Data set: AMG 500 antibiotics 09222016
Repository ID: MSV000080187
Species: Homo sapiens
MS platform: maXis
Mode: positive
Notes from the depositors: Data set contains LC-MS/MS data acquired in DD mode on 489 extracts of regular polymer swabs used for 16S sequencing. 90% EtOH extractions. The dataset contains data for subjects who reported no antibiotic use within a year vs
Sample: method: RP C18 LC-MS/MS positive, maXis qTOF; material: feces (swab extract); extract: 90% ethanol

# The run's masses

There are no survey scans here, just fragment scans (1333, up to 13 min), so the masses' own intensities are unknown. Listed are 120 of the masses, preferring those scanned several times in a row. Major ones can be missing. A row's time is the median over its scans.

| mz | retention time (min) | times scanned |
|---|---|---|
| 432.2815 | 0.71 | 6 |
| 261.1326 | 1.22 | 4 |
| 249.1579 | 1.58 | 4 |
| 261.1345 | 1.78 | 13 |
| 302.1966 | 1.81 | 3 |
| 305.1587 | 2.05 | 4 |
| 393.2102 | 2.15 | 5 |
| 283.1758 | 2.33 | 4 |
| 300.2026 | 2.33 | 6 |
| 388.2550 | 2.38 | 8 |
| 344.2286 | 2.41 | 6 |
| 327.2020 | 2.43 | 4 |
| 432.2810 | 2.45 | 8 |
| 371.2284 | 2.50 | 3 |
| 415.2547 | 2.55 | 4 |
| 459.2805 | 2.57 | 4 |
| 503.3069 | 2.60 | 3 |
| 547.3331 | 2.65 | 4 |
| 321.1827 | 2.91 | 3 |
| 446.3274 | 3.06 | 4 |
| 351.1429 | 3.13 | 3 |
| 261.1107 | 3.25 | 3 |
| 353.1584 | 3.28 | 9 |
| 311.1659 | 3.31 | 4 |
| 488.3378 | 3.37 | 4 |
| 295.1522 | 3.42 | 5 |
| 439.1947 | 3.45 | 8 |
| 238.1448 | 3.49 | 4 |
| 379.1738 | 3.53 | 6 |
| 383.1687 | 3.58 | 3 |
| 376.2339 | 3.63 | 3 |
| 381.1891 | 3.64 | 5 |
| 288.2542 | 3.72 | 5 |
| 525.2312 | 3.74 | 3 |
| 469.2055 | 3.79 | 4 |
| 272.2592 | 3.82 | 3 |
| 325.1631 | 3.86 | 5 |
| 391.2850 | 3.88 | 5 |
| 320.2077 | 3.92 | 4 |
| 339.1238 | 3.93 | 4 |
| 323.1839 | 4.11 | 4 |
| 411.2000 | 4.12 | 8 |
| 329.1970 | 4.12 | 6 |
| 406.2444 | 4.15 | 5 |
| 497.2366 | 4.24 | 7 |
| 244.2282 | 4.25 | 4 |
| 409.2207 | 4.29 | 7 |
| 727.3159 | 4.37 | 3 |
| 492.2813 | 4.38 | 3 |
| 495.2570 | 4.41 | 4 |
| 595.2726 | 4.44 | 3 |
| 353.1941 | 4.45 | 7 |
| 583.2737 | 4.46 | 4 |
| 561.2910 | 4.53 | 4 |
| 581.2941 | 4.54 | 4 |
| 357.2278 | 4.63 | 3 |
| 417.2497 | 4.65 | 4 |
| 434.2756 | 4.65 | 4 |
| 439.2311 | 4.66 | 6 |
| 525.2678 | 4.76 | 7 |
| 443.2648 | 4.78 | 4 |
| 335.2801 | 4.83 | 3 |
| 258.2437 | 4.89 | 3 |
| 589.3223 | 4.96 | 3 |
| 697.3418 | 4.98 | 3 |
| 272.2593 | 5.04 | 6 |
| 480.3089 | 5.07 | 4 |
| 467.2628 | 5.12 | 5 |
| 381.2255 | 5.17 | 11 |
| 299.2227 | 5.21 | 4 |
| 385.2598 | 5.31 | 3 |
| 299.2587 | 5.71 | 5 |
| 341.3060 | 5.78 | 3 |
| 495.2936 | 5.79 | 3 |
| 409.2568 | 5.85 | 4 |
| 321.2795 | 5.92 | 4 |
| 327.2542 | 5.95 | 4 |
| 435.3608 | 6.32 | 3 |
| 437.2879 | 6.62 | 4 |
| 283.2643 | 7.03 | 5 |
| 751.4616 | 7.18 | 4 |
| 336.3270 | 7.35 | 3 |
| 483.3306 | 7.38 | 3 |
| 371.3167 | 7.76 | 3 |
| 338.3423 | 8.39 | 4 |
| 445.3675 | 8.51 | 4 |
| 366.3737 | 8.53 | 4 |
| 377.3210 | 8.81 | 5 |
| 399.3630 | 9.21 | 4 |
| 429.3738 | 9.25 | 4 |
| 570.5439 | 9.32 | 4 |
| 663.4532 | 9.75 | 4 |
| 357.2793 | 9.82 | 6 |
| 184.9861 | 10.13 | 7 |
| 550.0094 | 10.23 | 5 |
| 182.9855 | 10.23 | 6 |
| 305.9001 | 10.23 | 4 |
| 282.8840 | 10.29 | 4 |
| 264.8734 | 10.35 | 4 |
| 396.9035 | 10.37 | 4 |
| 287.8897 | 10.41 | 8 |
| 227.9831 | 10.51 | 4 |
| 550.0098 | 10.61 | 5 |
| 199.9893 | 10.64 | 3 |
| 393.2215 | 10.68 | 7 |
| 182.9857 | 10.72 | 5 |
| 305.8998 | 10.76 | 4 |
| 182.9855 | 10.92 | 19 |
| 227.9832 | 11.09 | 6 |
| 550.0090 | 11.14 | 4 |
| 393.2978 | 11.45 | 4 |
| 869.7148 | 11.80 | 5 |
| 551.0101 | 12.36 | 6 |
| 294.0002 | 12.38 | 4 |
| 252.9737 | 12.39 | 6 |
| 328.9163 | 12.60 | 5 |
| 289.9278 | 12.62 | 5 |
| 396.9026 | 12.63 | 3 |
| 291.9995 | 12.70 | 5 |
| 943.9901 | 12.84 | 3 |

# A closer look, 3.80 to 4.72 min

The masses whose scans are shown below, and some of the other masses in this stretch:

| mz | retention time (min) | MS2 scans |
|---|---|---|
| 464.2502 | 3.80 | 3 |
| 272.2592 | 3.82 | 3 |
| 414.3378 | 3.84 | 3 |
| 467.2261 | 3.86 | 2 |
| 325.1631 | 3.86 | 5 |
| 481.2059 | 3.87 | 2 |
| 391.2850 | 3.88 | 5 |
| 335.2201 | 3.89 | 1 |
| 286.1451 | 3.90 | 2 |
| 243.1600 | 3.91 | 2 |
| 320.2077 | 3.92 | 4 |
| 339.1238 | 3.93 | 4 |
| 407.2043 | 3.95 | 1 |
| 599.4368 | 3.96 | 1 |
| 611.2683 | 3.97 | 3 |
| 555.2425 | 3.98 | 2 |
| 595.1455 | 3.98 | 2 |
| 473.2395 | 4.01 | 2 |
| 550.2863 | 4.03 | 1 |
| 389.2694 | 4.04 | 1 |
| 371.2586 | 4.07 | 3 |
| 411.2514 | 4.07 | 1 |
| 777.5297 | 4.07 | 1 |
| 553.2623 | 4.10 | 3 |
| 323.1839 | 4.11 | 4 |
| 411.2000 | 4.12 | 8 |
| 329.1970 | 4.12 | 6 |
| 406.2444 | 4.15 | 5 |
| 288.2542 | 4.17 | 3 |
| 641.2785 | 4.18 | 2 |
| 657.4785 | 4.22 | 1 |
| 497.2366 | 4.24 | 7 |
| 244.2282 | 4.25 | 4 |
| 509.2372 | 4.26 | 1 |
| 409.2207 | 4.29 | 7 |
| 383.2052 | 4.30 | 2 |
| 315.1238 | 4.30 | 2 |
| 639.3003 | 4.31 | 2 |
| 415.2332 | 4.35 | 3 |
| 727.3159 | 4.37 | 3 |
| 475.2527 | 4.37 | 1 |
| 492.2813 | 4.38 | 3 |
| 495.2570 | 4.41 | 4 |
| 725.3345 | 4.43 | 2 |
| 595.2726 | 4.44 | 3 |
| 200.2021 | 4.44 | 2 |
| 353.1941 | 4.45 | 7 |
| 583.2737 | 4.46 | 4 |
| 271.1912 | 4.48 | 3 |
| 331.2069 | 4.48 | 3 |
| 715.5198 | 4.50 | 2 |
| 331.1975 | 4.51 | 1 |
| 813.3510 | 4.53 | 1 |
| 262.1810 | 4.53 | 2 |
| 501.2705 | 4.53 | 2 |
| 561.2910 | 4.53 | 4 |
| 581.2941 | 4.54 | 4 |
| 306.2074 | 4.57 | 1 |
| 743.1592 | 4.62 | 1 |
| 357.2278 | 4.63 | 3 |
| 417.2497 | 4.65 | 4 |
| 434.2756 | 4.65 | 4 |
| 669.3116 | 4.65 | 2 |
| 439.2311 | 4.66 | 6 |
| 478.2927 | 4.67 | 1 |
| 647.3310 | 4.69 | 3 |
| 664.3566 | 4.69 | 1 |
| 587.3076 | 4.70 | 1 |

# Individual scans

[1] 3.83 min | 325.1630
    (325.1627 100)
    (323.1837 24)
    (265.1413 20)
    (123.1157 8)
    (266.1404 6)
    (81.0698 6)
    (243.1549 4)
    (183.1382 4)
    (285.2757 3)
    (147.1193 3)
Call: Tentative composition C15H26NaO6+. This scan alone may not settle the call.

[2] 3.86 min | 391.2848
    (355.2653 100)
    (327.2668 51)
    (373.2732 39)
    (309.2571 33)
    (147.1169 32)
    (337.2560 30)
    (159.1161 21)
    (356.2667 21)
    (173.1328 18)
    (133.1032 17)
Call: Ion formula C24H39O4+; adduct and structure open. Confidence 1.00.
Ranked candidates for C24H38O4 [M+H]+:
  7alpha-hydroxy-3-oxo-5beta-cholan-24-oate, CC(CCC(=O)O)C1CCC2C3C(O)CC4CC(=O)CCC4(C)C3CCC12C: 0.07
  3beta-Hydroxy-11-oxo-5beta-cholan-24-oic Acid, CC(CCC(=O)O)C1CCC2C3CCC4CC(O)CCC4(C)C3C(=O)CC12C: 0.06
  12-Ketolithocholic acid, CC(CCC(=O)O)C1CCC2C3CCC4CC(O)CCC4(C)C3CC(=O)C12C: 0.05
  7beta-Hydroxy-12-oxo-5beta-cholan-24-oic Acid, CC(CCC(=O)O)C1CCC2C3C(O)CC4CCCCC4(C)C3CC(=O)C12C: 0.04
  not listed: 0.78
Peak assignments:
  m/z 147.1169 C11H15+
  m/z 159.1161 C12H15+
  m/z 173.1328 C13H17+
  m/z 309.2571 C23H33+
  m/z 327.2668 C23H35O+
  m/z 373.2732 C24H37O3+

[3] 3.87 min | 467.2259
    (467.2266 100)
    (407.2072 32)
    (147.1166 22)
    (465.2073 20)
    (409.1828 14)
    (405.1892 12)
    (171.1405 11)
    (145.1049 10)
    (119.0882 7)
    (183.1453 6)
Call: Small ions: 147.1166 C11H15+. No formula scored well. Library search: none.

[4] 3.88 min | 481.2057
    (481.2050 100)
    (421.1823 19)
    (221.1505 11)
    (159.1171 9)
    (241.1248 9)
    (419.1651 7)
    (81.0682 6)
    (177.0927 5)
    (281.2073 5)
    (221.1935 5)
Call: Losses from the precursor: C2H4O2 to 421.1823. Small ions: 159.1171 C12H15+. No formula scored well. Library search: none.

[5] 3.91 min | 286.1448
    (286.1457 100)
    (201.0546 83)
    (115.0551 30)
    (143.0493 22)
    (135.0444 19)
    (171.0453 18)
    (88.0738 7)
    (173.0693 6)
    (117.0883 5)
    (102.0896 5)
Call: Ion formula C17H20NO3+; adduct and structure open. Confidence 1.00. Likely class: Benzodioxoles.
Peak assignments:
  m/z 115.0551 C9H7+
  m/z 135.0444 C8H7O2+
  m/z 143.0493 C10H7O+
  m/z 201.0546 C12H9O3+
  m/z 286.1457 C17H20NO3+ (precursor)

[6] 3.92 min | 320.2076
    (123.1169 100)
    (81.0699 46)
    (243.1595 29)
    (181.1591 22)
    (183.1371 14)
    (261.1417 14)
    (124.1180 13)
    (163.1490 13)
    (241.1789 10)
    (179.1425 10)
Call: Ion C15H30NO6+, likely [M+NH4]+ of C15H26O6; structure open. Confidence 0.96.
Peak assignments:
  m/z 81.0699 C6H9+
  m/z 123.1169 C9H15+
  m/z 163.1490 C12H19+
  m/z 179.1425 C12H19O+
  m/z 181.1591 C12H21O+
  m/z 183.1371 C11H19O2+
  m/z 241.1789 C14H25O3+
  m/z 243.1595 C13H23O4+

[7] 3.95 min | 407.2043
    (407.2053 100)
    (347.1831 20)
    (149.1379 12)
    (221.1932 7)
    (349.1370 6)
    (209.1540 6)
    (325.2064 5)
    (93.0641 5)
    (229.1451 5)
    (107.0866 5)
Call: Losses from the precursor: C2H4O2 to 347.1831. No formula scored well. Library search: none.

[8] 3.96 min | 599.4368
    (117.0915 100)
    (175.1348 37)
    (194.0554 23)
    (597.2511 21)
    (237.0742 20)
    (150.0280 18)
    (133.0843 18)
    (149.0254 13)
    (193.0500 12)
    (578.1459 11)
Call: [M+H]+ of C30H62O11; best candidate, uncertain: PPG (10), CC(O)COC(C)COC(C)COC(C)COC(C)COC(C)COC(C)COC(C)COC(C)COC(C)CO.

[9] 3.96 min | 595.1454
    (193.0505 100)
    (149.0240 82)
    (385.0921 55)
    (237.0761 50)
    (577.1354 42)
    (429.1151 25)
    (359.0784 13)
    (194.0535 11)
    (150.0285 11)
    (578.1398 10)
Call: [M+H]+ of C30H26O13; best candidate, uncertain: O=C(O)c1ccc(C(=O)OCCOC(=O)c2ccc(C(=O)OCCOC(=O)c3ccc(C(=O)OCCO)cc3)cc2)cc1. Confidence 0.61.
Ranked candidates for C30H26O13 [M+H]+:
  O=C(O)c1ccc(C(=O)OCCOC(=O)c2ccc(C(=O)OCCOC(=O)c3ccc(C(=O)OCCO)cc3)cc2)cc1: 0.61
  not listed: 0.39
Peak assignments:
  m/z 149.0240 C8H5O3+
  m/z 193.0505 C10H9O4+
  m/z 237.0761 C12H13O5+
  m/z 385.0921 C20H17O8+
  m/z 577.1354 C30H25O12+

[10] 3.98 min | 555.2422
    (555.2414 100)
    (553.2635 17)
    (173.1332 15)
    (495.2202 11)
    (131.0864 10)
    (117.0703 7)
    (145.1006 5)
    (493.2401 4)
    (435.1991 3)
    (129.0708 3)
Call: Losses from the precursor: C2H4O2 to 495.2202. Small ions: 173.1332 C13H17+, 145.1006 C11H13+, 131.0864 C10H11+, 129.0708 C10H9+, 117.0703 C9H9+. No formula scored well. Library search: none.

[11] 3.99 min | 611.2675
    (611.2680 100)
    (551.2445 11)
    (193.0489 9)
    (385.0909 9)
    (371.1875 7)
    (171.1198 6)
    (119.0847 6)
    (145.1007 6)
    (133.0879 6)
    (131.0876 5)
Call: Losses from the precursor: C2H4O2 to 551.2445. Small ions: 145.1007 C11H13+. No formula scored well. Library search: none.

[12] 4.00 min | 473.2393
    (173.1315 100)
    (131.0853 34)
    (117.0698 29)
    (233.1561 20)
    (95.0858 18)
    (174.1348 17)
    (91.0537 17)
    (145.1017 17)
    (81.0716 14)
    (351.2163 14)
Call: Ion formula C23H37O10+; adduct and structure open. This scan alone may not settle the call.

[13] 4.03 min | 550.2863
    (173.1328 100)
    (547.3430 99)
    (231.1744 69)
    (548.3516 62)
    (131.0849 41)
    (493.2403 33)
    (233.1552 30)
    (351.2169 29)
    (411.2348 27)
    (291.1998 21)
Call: Small ions: 173.1328 C13H17+, 131.0849 C10H11+. No formula scored well. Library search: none.

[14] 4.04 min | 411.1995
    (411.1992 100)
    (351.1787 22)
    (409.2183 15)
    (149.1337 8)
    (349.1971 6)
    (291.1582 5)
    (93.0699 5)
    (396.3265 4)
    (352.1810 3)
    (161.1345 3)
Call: Ion C19H32NaO8+, likely [M+Na]+ of C19H32O8; structure open. This scan alone may not settle the call. Confidence 0.84.
Peak assignments:
  m/z 93.0699 C7H9+
  m/z 349.1971 C18H30NaO5+
  m/z 351.1787 C17H28NaO6+
  m/z 411.1992 C19H32NaO8+ (precursor)

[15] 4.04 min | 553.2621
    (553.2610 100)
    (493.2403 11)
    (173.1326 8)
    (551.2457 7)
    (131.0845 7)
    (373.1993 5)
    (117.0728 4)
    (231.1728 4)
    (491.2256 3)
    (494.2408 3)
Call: Tentative composition C26H42NaO11+.

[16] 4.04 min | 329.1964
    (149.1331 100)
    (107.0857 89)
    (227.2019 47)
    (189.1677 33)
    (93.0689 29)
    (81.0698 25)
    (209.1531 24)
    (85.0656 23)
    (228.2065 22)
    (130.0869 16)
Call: Tentative composition C17H29O6+. Confidence 0.59.
Peak assignments:
  m/z 81.0698 C6H9+
  m/z 85.0656 C5H9O+
  m/z 107.0857 C8H11+
  m/z 149.1331 C11H17+
  m/z 209.1531 C13H21O2+

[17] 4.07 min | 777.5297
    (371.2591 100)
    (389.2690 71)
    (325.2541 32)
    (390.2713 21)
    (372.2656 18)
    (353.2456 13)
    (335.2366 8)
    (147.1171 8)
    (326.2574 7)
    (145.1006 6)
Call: Ion formula C48H73O8+; adduct and structure open. Confidence 1.00. Likely class: Steroids and steroid derivatives.
Peak assignments:
  m/z 145.1006 C11H13+
  m/z 147.1171 C11H15+
  m/z 325.2541 C23H33O+
  m/z 335.2366 C24H31O+
  m/z 371.2591 C24H35O3+
  m/z 372.2656 C24H36O3+•
  m/z 389.2690 C24H37O4+

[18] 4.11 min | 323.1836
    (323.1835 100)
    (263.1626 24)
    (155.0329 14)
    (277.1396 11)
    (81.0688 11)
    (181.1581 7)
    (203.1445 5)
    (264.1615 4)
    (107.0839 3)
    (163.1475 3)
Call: Tentative composition C16H28NaO5+. This scan alone may not settle the call.

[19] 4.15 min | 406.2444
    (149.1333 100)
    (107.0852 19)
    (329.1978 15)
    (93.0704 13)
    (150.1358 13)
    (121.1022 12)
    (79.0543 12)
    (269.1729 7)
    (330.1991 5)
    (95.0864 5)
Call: Appears at about the same time as scan 14, and together they fit one molecule, C19H32O8, as [M+Na]+ there and [M+NH4]+ here. That would make the ion C19H36NO8+.
Peak assignments:
  m/z 79.0543 C6H7+
  m/z 93.0704 C7H9+
  m/z 95.0864 C7H11+
  m/z 107.0852 C8H11+
  m/z 121.1022 C9H13+
  m/z 149.1333 C11H17+
  m/z 329.1978 C17H29O6+

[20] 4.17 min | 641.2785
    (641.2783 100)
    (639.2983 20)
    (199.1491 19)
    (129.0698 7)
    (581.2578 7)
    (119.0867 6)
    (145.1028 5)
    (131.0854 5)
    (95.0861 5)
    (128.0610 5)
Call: Losses from the precursor: C2H4O2 to 581.2578. Small ions: 131.0854 C10H11+, 129.0698 C10H9+, 95.0861 C7H11+. No formula scored well. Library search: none.

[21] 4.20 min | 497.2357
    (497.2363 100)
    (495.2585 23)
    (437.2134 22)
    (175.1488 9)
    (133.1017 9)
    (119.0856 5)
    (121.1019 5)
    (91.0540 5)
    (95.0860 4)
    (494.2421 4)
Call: Tentative composition C23H38NaO10+. Confidence 0.68.
Peak assignments:
  m/z 91.0540 C7H7+
  m/z 95.0860 C7H11+
  m/z 119.0856 C9H11+
  m/z 121.1019 C9H13+
  m/z 133.1017 C10H13+
  m/z 175.1488 C13H19+
  m/z 437.2134 C21H34NaO8+
  m/z 497.2363 C23H38NaO10+ (precursor)

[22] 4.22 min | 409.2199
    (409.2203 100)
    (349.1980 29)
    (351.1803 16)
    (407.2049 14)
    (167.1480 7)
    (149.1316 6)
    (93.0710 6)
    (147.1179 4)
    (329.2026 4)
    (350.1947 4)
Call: Tentative composition C20H34NaO7+.

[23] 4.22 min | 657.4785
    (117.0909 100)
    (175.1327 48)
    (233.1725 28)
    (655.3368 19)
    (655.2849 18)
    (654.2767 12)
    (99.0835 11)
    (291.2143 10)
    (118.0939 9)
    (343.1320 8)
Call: Likely PPG (11), CC(O)COC(C)COC(C)COC(C)COC(C)COC(C)COC(C)COC(C)COC(C)COC(C)COC(C)CO (C33H68O12, [M+H]+). This scan alone may not settle the call. Confidence 0.78.
Ranked candidates for C33H68O12 [M+H]+:
  PPG (11), CC(O)COC(C)COC(C)COC(C)COC(C)COC(C)COC(C)COC(C)COC(C)COC(C)COC(C)CO: 0.78
  not listed: 0.22
Peak assignments:
  m/z 117.0909 C6H13O2+
  m/z 175.1327 C9H19O3+

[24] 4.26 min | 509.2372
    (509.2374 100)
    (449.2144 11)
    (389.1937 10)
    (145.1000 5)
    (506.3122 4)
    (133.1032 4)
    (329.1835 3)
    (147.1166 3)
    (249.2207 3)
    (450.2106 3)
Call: Tentative composition C24H38NaO10+. This scan alone may not settle the call.

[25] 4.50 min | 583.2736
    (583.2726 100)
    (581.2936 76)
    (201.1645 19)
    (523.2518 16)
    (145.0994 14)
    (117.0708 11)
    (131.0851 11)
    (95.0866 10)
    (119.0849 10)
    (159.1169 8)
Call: Tentative composition C27H44NaO12+. This scan alone may not settle the call. Confidence 0.76.
Peak assignments:
  m/z 95.0866 C7H11+
  m/z 117.0708 C9H9+
  m/z 119.0849 C9H11+
  m/z 131.0851 C10H11+
  m/z 159.1169 C12H15+
  m/z 201.1645 C15H21+
  m/z 523.2518 C25H40NaO10+
  m/z 583.2726 C27H44NaO12+ (precursor)

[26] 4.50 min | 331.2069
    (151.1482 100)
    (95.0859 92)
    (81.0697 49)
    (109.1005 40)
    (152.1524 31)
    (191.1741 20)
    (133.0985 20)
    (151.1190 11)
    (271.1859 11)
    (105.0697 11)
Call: Formula candidates: C24H27O+, score 0.74. Under C24H27O+: assigned ions: 151.1482 C11H19+, 109.1005 C8H13+, 105.0697 C8H9+, 95.0859 C7H11+, 81.0697 C6H9+. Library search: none.

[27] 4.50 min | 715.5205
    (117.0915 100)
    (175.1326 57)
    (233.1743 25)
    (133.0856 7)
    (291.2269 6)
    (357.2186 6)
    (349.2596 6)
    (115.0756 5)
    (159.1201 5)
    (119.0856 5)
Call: Likely PPG (12), CC(O)COC(C)COC(C)COC(C)COC(C)COC(C)COC(C)COC(C)COC(C)COC(C)COC(C)COC(C)CO or a close isomer (C36H74O13, [M+H]+). Confidence 0.78. Likely class: Organooxygen compounds.
Ranked candidates for C36H74O13 [M+H]+:
  PPG (12), CC(O)COC(C)COC(C)COC(C)COC(C)COC(C)COC(C)COC(C)COC(C)COC(C)COC(C)COC(C)CO: 0.34
  not listed: 0.66
Peak assignments:
  m/z 115.0756 C6H11O2+
  m/z 117.0915 C6H13O2+
  m/z 119.0856 C9H11+
  m/z 133.0856 C6H13O3+
  m/z 175.1326 C9H19O3+
  m/z 233.1743 C12H25O4+
  m/z 349.2596 C18H37O6+

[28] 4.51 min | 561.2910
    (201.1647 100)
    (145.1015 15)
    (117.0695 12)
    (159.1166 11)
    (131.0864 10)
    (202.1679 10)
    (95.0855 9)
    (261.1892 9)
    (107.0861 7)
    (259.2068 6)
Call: Small ions: 159.1166 C12H15+, 145.1015 C11H13+, 131.0864 C10H11+, 117.0695 C9H9+, 107.0861 C8H11+, 95.0855 C7H11+. No formula scored well. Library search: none.

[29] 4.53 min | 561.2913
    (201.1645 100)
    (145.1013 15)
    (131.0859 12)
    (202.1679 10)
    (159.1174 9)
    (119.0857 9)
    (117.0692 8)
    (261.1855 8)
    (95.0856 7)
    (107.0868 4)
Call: Small ions: 159.1174 C12H15+, 145.1013 C11H13+, 131.0859 C10H11+, 119.0857 C9H11+, 117.0692 C9H9+, 95.0856 C7H11+. No formula scored well. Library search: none.

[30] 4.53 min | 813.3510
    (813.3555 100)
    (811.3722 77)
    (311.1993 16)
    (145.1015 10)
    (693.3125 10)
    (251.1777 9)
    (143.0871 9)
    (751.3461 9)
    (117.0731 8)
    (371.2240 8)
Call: Small ions: 145.1015 C11H13+. No formula scored well. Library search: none.

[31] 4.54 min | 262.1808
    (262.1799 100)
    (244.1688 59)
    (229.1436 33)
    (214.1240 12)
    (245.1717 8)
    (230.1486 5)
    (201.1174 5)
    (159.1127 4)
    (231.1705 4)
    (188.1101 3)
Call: Tentative composition C16H24NO2+. This scan alone may not settle the call. Confidence 0.77.
Peak assignments:
  m/z 244.1688 C16H22NO+
  m/z 262.1799 C16H24NO2+ (precursor)

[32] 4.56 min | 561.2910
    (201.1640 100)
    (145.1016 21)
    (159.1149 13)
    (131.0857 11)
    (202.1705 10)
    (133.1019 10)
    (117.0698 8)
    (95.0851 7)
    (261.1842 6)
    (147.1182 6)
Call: Small ions: 145.1016 C11H13+, 133.1019 C10H13+, 131.0857 C10H11+, 117.0698 C9H9+, 95.0851 C7H11+. No formula scored well. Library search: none.

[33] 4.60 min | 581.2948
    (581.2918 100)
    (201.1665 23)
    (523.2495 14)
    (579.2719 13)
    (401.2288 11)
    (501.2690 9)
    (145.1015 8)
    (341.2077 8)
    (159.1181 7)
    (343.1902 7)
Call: Tentative composition C28H46NaO11+. This scan alone may not settle the call.

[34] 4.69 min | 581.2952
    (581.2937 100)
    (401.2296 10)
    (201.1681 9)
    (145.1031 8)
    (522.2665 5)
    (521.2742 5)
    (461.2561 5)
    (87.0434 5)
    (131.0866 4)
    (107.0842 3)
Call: Tentative composition C30H45O11+. This scan alone may not settle the call.

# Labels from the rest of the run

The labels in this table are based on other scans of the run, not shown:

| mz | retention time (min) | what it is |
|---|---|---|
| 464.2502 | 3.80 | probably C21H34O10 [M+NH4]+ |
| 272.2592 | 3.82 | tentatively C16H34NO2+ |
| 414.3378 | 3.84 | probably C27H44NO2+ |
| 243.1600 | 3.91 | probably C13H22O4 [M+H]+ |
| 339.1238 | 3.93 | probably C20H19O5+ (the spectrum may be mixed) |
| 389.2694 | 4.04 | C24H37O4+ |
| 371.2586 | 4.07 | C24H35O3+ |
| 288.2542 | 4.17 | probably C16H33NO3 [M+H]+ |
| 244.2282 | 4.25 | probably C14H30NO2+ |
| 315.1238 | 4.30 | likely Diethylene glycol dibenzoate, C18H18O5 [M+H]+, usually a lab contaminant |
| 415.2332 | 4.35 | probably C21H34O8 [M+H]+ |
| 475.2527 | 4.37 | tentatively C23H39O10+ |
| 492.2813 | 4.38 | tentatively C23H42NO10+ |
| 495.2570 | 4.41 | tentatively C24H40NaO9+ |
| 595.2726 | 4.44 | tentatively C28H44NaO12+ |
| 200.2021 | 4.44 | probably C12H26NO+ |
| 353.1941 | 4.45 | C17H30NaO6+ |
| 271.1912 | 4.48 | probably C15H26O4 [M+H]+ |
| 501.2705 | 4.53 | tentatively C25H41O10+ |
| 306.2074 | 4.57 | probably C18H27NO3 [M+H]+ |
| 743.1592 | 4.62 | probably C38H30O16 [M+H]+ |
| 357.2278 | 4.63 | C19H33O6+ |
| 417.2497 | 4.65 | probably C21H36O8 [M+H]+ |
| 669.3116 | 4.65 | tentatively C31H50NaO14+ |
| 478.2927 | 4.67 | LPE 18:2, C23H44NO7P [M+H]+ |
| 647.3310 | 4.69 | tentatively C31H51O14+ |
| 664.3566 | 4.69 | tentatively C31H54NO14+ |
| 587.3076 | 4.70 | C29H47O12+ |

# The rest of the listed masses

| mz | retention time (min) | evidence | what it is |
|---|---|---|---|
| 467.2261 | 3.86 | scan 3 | not assigned |
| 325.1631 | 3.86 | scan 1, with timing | probably [M+Na]+ of the molecule that gives 320.2077 (C15H26O6) |
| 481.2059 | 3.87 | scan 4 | not assigned |
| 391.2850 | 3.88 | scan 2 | C24H39O4+ |
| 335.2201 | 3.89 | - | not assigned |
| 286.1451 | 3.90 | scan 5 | C17H20NO3+ |
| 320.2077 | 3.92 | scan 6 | probably C15H26O6 [M+NH4]+ |
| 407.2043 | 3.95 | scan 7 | not assigned |
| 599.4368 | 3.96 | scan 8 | tentatively PPG (10), C30H62O11 [M+H]+, usually a lab contaminant |
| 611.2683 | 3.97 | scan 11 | not assigned |
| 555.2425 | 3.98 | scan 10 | not assigned |
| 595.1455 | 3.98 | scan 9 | tentatively O=C(O)c1ccc(C(=O)OCCOC(=O)c2ccc(C(=O)OCCOC(=O)c3ccc(C(=O)OCCO)cc3)cc2)cc1, C30H26O13 [M+H]+, usually a lab contaminant |
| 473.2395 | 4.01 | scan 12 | probably C23H37O10+ |
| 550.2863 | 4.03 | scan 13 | not assigned |
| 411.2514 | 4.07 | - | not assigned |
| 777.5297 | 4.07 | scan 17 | C48H73O8+ |
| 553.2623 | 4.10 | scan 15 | tentatively C26H42NaO11+ |
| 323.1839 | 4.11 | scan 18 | tentatively C16H28NaO5+ |
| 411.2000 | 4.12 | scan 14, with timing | probably [M+Na]+ of the molecule that gives 406.2444 (C19H32O8) |
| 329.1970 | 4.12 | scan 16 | tentatively C17H29O6+ |
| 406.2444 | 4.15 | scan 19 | probably C19H32O8 [M+NH4]+ |
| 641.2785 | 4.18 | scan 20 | not assigned |
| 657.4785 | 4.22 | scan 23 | likely PPG (11), C33H68O12 [M+H]+, usually a lab contaminant |
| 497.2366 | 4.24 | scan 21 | tentatively C23H38NaO10+ |
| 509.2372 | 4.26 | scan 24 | tentatively C24H38NaO10+ |
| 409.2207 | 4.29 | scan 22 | tentatively C20H34NaO7+ |
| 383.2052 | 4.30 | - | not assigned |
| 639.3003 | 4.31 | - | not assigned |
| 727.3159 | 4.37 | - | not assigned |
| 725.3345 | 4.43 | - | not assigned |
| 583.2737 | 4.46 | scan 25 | tentatively C27H44NaO12+ |
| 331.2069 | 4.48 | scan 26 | not assigned |
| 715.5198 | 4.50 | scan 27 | likely PPG (12) or an isomer, C36H74O13 [M+H]+, usually a lab contaminant |
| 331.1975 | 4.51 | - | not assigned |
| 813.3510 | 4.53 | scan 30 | not assigned |
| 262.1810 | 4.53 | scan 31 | tentatively C16H24NO2+ |
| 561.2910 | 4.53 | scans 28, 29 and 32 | not assigned |
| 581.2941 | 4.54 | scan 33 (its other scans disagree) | tentatively C28H46NaO11+ |
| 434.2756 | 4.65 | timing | probably [M+NH4]+ of the molecule that gives 417.2497 (C21H36O8) |
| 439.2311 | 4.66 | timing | probably [M+Na]+ of the molecule that gives 417.2497 (C21H36O8) |

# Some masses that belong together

- At 3.92 min, 2 masses probably come from one molecule, C15H26O6: 320.2077 [M+NH4]+ and 325.1631 [M+Na]+.
- At 4.15 min, 2 masses probably come from one molecule, C19H32O8: 406.2444 [M+NH4]+ and 411.2000 [M+Na]+.
- At 4.65 min, 3 masses probably come from one molecule, C21H36O8: 417.2497 [M+H]+, 439.2311 [M+Na]+ and 434.2756 [M+NH4]+.